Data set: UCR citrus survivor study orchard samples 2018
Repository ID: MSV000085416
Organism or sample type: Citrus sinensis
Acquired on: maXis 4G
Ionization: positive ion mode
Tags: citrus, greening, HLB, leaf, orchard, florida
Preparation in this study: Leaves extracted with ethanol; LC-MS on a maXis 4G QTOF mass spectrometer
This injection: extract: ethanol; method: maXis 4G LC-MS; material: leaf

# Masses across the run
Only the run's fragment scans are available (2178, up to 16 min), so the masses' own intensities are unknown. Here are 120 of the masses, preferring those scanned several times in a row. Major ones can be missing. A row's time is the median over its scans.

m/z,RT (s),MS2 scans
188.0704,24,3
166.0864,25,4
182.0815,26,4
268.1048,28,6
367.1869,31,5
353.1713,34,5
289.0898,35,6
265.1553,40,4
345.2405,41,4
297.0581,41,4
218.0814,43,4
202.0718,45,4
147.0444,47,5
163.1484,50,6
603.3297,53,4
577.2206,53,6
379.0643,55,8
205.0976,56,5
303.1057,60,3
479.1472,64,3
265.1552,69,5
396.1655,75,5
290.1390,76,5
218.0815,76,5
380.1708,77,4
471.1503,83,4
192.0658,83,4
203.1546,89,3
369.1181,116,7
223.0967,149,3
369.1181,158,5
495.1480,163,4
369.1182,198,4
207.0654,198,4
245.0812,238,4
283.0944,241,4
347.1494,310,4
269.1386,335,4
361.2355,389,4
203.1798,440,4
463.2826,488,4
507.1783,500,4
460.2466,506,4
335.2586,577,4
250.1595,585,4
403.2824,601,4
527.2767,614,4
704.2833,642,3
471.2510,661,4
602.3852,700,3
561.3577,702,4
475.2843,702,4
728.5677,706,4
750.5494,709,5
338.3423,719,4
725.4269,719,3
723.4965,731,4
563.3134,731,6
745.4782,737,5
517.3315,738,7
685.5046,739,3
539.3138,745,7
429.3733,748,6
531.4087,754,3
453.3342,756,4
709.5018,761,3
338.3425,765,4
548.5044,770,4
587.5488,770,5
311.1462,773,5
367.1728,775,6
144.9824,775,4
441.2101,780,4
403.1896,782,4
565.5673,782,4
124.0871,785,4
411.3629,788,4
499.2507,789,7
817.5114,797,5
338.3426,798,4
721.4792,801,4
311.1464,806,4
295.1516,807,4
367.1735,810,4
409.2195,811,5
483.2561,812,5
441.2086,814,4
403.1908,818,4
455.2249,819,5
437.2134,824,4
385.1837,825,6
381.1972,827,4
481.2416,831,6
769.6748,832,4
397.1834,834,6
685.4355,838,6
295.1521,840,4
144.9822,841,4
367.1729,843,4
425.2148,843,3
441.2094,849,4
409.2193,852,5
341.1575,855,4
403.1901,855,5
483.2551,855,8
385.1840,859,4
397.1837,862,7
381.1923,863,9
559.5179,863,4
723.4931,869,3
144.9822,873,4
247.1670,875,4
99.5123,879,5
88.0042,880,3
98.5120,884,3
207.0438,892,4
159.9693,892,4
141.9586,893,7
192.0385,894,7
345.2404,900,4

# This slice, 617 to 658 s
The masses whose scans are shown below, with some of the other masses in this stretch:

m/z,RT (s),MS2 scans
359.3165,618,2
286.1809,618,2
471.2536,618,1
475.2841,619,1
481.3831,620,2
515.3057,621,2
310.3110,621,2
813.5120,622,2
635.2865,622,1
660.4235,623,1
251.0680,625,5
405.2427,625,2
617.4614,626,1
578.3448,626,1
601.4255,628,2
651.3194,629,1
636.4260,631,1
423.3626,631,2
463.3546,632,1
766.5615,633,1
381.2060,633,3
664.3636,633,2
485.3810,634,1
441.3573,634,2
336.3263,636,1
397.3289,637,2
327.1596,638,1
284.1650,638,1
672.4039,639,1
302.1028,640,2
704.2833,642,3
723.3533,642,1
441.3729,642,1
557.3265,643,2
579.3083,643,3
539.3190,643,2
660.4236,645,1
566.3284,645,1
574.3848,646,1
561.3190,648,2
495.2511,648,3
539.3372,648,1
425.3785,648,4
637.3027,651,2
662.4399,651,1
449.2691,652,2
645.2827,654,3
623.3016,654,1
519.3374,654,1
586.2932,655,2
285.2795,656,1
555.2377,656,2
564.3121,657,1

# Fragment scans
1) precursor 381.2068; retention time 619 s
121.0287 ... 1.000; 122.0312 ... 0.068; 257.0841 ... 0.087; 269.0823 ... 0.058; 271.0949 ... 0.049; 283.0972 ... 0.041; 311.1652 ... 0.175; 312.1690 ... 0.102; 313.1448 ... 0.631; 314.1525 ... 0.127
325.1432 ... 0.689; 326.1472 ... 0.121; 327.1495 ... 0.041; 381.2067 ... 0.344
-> Likely formula C24H28O4 ([M+H]+, ion C24H29O4+). (p = 0.94).
Assigned peaks: 121.0287 C7H5O2+; 283.0972 C17H15O4+ (loss of C7H14); 311.1652 C20H23O3+ (loss of C4H6O); 325.1432 C20H21O4+ (loss of C4H8); 381.2067 C24H29O4+ precursor

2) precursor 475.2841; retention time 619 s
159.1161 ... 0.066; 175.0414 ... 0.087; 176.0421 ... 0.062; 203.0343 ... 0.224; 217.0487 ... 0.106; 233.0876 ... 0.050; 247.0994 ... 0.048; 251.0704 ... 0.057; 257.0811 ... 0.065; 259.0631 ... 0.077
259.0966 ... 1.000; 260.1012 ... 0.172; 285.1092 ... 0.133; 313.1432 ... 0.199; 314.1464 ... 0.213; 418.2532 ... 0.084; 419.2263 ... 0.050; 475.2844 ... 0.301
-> Tentative formulas, best first: C23H43N2O6S+ 0.14.

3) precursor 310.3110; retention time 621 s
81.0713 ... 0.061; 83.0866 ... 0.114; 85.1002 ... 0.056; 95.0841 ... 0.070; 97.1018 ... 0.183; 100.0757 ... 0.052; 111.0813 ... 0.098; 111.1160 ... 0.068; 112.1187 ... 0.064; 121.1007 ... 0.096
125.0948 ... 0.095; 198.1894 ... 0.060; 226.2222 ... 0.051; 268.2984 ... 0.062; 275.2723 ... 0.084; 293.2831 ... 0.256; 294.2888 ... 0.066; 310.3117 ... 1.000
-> Probably FA 20:1 amide, C20H39NO, as [M+H]+.

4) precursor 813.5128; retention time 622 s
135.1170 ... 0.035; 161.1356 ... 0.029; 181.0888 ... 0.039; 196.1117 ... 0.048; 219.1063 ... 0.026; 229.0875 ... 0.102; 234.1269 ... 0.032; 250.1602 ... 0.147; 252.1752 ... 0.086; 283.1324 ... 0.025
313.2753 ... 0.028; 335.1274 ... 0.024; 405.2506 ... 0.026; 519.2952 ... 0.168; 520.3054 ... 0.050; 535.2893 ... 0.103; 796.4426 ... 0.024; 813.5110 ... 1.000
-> Ion formula probably C45H74NaO11+. A better scan would help confirm this.

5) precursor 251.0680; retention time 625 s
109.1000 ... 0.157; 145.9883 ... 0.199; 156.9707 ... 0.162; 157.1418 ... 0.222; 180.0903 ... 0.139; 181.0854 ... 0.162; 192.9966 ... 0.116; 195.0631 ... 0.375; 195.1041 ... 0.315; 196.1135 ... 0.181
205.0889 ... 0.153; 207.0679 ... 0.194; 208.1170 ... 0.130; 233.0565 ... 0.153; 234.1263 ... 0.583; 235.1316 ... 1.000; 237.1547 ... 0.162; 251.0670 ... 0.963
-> The ion is C14H12NaO3+. This ion alone may not settle the call. Much of the strong signal is not assigned to this ion.

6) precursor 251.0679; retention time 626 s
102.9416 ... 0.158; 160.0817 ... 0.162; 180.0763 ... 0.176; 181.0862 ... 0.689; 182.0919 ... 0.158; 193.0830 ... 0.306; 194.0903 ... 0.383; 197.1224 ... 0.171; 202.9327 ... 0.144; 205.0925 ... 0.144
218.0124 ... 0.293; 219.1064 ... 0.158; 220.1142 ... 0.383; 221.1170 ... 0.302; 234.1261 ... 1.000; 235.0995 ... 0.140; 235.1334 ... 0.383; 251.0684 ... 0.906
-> The ion is C14H12NaO3+. This ion alone may not settle the call. Much of the strong signal is not assigned to this ion.

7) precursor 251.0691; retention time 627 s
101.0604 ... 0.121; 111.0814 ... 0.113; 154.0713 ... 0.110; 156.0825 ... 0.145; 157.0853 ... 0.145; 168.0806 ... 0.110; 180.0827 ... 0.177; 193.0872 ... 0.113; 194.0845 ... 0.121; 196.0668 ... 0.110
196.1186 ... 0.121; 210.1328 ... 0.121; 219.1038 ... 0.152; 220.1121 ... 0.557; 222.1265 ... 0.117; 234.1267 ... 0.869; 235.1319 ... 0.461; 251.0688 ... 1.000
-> Ion formula probably C14H12NaO3+. This ion alone may not settle the call.

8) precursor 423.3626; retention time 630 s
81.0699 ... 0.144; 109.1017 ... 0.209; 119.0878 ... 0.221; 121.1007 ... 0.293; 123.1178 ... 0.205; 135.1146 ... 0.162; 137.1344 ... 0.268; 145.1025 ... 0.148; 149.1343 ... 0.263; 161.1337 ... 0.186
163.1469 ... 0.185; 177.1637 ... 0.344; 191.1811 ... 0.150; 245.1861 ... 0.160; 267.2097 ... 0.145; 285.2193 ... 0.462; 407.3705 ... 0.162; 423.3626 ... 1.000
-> The ion is C30H47O+. A better scan would help confirm this.

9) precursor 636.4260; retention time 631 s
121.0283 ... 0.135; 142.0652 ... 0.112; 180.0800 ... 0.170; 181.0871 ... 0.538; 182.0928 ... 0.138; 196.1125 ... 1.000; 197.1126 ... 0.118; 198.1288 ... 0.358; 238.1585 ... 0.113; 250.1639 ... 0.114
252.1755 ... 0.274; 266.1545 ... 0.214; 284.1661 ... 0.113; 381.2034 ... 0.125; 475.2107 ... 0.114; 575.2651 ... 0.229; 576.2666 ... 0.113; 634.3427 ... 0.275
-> Low-mass fragments fit 142.0652 C10H8N+.

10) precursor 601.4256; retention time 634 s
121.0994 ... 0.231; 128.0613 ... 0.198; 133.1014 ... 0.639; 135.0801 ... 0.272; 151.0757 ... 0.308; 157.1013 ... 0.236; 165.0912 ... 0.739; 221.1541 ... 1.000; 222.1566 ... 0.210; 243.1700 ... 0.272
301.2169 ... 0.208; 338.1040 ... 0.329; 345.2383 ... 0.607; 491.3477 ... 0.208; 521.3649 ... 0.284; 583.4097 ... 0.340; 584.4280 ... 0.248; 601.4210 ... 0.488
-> The ion is C40H57O4+.

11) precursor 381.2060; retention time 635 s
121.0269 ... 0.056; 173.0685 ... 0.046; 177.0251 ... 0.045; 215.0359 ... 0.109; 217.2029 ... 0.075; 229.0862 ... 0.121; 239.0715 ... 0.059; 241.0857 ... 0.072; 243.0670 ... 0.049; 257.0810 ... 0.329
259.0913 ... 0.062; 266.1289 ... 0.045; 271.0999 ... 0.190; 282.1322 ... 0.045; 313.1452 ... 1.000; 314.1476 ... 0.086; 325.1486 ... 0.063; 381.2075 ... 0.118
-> Ion formula probably C24H29O4+.

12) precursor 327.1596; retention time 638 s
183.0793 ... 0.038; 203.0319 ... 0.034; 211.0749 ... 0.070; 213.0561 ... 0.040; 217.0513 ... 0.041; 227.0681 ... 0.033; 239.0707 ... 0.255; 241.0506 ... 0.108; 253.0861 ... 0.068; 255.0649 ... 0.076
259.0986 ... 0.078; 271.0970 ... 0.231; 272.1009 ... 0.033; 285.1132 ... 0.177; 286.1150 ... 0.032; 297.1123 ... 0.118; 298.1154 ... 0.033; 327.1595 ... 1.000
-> Likely formula C20H22O4 ([M+H]+, ion C20H23O4+). (p = 0.99).
Assigned peaks: 211.0749 C14H11O2+ (loss of C6H12O2); 239.0707 C15H11O3+ (loss of C5H12O); 253.0861 C16H13O3+ (loss of C4H10O); 255.0649 C15H11O4+ (loss of C5H12); 271.0970 C16H15O4+ (loss of C4H8); 285.1132 C17H17O4+ (loss of C3H6); 297.1123 C18H17O4+ (loss of C2H6); 327.1595 C20H23O4+ precursor
Possible structures for C20H22O4 [M+H]+ (probability): Dentatin, C=CC(C)(C)c1c2c(c(OC)c3ccc(=O)oc13)C=CC(C)(C)O2, p=29%; C=CC(C)(C)c1c(OC)c2c(c3ccc(=O)oc13)OC(C)(C)C=C2, p=17%; other, p=54%

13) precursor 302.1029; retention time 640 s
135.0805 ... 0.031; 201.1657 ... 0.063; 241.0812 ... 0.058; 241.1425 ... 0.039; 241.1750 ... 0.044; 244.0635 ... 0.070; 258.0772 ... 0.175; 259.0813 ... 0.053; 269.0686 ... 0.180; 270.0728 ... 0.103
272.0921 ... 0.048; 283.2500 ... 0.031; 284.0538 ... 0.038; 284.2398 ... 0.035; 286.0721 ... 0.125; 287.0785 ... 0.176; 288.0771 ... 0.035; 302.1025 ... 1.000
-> Ion formula probably C16H16NO5+.

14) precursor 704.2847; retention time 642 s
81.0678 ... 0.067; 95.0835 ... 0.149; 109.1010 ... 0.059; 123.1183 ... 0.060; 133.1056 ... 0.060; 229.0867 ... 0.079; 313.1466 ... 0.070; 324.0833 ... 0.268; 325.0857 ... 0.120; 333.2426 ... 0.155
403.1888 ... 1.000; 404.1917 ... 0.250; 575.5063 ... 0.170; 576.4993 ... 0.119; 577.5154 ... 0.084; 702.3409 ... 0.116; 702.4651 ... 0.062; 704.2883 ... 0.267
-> [M+Na]+ of C40H43NO9; a weak lead is C=CC(C)(C)c1cc2c(O)c3c(c(C(C)(C)C=C)c2oc1=O)OC(C)(C)CC3c1c(OC)cc(O)c2c(=O)c3ccc(OC)c(OC)c3[nH]c12 or something close to it. This ion alone may not settle the call. (p = 0.50).
Assigned peaks: 109.1010 C8H13+; 229.0867 C14H13O3+; 324.0833 C16H15NNaO5+; 333.2426 C21H33O3+; 704.2883 C40H43NNaO9+ precursor

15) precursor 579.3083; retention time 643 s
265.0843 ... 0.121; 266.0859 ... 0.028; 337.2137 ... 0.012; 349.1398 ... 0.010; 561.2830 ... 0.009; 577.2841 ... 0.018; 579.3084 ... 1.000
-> Tentative formulas, best first: C31H48O8P+ 0.28.

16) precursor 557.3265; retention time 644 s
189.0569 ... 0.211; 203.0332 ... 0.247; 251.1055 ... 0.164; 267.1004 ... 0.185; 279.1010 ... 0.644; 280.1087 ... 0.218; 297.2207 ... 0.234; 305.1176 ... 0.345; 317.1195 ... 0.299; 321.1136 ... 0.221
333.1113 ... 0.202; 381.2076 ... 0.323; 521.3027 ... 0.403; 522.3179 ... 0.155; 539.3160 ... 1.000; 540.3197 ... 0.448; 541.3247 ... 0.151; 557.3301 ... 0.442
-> Neutral losses: H2O to 539.3160.

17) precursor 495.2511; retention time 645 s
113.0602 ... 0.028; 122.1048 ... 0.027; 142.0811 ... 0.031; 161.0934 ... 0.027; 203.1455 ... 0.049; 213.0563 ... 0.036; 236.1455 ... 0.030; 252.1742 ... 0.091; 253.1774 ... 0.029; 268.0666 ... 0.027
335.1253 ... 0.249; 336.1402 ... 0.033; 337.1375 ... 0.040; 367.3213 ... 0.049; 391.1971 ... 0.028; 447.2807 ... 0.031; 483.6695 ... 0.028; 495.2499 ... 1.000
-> Low-mass fragments fit 113.0602 C6H9O2+.

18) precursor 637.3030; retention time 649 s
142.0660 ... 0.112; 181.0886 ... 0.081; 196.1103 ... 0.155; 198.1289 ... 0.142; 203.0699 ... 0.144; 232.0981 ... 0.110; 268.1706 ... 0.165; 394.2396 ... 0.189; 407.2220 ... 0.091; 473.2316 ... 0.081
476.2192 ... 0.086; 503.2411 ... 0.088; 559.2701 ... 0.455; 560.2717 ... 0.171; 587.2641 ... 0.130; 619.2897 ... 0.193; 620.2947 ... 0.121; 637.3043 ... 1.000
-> Ion formula probably C37H41N4O6+. (p = 0.82).
Assigned peaks: 142.0660 C10H8N+; 181.0886 C13H11N+•; 196.1103 C11H16O3+•; 203.0699 C12H11O3+; 394.2396 C28H30N2+•; 473.2316 C30H33O5+ (loss of C7H8N4O); 559.2701 C35H35N4O3+ (loss of C2H6O3); 587.2641 C36H35N4O4+; 619.2897 C37H39N4O5+ (loss of H2O); 637.3043 C37H41N4O6+ precursor
Possible structures for C37H40N4O6 [M+H]+ (probability): C=CC12C=C(C)C(O)(C=C3N=C(C=C4N=C(C=c5cc(C)c([nH]5)=C1)C(C)=C4C(=CCC=O)CC(=O)OC)C(CCC(=O)OC)=C3C)N2, p=7%; C=CC12C=C(C=CCC=O)C(O)(C=C3N=C(C=C4N=C(C=c5cc(C)c([nH]5)=C1)C(C)=C4CCC(=O)OC)C(CCC(=O)OC)=C3C)N2, p=4%; other, p=89%

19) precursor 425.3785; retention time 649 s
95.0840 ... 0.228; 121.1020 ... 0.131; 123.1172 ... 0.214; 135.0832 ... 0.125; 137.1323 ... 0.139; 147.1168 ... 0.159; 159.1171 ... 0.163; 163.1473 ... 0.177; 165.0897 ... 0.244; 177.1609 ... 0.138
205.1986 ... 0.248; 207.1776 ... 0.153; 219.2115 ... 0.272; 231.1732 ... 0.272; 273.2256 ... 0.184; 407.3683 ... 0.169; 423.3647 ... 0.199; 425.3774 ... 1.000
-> The ion is C30H49O+.

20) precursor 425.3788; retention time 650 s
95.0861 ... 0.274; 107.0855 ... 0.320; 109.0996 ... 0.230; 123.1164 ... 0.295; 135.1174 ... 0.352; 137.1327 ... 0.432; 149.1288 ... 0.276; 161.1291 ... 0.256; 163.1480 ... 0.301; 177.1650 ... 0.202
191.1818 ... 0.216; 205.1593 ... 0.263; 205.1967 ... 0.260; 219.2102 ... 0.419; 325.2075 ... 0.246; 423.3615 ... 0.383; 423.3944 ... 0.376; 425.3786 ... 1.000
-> The ion is C30H49O+.

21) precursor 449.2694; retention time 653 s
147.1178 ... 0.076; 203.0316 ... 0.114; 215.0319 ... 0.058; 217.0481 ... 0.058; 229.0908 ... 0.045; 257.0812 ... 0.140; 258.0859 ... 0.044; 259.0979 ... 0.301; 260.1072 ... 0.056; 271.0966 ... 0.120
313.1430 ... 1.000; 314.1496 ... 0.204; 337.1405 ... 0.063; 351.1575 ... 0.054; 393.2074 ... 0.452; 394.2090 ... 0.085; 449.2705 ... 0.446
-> Ion formula probably C29H37O4+. A better scan would help confirm this. (p = 0.81).
Assigned peaks: 257.0812 C15H13O4+ (loss of C14H24); 271.0966 C16H15O4+ (loss of C13H22); 313.1430 C19H21O4+ (loss of C10H16); 393.2074 C25H29O4+ (loss of C4H8); 449.2705 C29H37O4+ precursor

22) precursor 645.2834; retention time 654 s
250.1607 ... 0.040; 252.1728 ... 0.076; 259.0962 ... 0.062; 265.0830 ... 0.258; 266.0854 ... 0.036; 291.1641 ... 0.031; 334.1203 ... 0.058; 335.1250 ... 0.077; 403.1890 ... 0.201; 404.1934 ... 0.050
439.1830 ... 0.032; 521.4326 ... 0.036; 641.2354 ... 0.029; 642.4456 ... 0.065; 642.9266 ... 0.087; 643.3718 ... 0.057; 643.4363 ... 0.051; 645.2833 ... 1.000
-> Likely formula C39H42O7 ([M+Na]+, ion C39H42NaO7+). A better scan would help confirm this. (p = 0.88).
Assigned peaks: 252.1728 C15H24O3+•; 259.0962 C15H15O4+; 265.0830 C15H14NaO3+; 334.1203 C21H18O4+•; 335.1250 C19H20NaO4+; 645.2833 C39H42NaO7+ precursor

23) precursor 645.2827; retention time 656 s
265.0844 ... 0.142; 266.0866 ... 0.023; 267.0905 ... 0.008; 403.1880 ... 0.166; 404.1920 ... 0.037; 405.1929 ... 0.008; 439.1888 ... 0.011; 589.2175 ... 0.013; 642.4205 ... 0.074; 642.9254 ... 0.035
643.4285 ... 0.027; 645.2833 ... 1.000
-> Ion formula probably C39H42NaO7+. (p = 0.68).
Assigned peaks: 265.0844 C15H14NaO3+; 403.1880 C24H28NaO4+; 589.2175 C35H34NaO7+ (loss of C4H8); 645.2833 C39H42NaO7+ precursor

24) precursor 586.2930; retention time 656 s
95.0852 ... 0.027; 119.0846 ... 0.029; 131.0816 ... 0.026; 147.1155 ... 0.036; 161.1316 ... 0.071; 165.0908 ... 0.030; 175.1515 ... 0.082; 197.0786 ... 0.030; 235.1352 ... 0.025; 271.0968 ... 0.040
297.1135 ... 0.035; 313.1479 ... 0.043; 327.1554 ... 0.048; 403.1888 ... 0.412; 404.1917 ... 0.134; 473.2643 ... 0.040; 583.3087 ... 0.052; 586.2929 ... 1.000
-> Low-mass fragments fit 131.0816 C5H11N2O2+, 95.0852 C7H11+.

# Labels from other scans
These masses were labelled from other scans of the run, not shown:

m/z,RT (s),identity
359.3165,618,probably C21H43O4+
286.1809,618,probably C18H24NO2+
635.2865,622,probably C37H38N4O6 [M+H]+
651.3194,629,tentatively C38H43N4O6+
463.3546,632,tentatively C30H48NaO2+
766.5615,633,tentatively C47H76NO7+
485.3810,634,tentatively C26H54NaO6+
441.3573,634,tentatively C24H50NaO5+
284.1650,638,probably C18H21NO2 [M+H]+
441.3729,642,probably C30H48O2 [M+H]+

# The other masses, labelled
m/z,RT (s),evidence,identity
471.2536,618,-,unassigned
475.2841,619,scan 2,unassigned
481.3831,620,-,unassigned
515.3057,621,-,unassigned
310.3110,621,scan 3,"likely FA 20:1 amide, C20H39NO [M+H]+"
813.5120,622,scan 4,tentatively C45H74NaO11+
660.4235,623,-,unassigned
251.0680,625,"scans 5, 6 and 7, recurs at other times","probably C14H12NaO3+ (the spectrum may be mixed) (perhaps background, or a peak's tail)"
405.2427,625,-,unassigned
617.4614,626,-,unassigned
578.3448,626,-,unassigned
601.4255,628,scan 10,probably C40H57O4+
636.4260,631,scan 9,unassigned
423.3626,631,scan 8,probably C30H47O+
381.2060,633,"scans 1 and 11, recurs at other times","probably C24H28O4 [M+H]+ (perhaps background, or a peak's tail)"
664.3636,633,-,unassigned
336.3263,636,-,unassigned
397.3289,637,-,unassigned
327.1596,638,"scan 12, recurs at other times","probably C20H22O4 [M+H]+ (perhaps background, or a peak's tail)"
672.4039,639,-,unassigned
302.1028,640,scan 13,tentatively C16H16NO5+
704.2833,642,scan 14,"tentatively C=CC(C)(C)c1cc2c(O)c3c(c(C(C)(C)C=C)c2oc1=O)OC(C)(C)CC3c1c(OC)cc(O)c2c(=O)c3ccc(OC)c(OC)c3[nH]c12 or an isomer, C40H43NO9 [M+Na]+"
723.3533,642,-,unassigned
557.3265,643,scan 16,unassigned
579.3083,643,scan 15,unassigned
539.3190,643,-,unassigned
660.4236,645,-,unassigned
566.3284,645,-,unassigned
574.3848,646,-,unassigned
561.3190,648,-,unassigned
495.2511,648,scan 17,unassigned
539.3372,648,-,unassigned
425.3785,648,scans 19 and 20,probably C30H49O+
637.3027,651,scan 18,tentatively C37H41N4O6+
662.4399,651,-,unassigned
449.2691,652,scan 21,tentatively C29H37O4+
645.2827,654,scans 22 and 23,probably C39H42O7 [M+Na]+
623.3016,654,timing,probably [M+H]+ of the molecule that gives 645.2827 (C39H42O7)
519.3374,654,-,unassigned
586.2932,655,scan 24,unassigned
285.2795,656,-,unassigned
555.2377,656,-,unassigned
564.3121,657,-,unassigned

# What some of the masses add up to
- At 654 s, 2 masses probably come from one molecule, C39H42O7: 645.2827 [M+Na]+ and 623.3016 [M+H]+.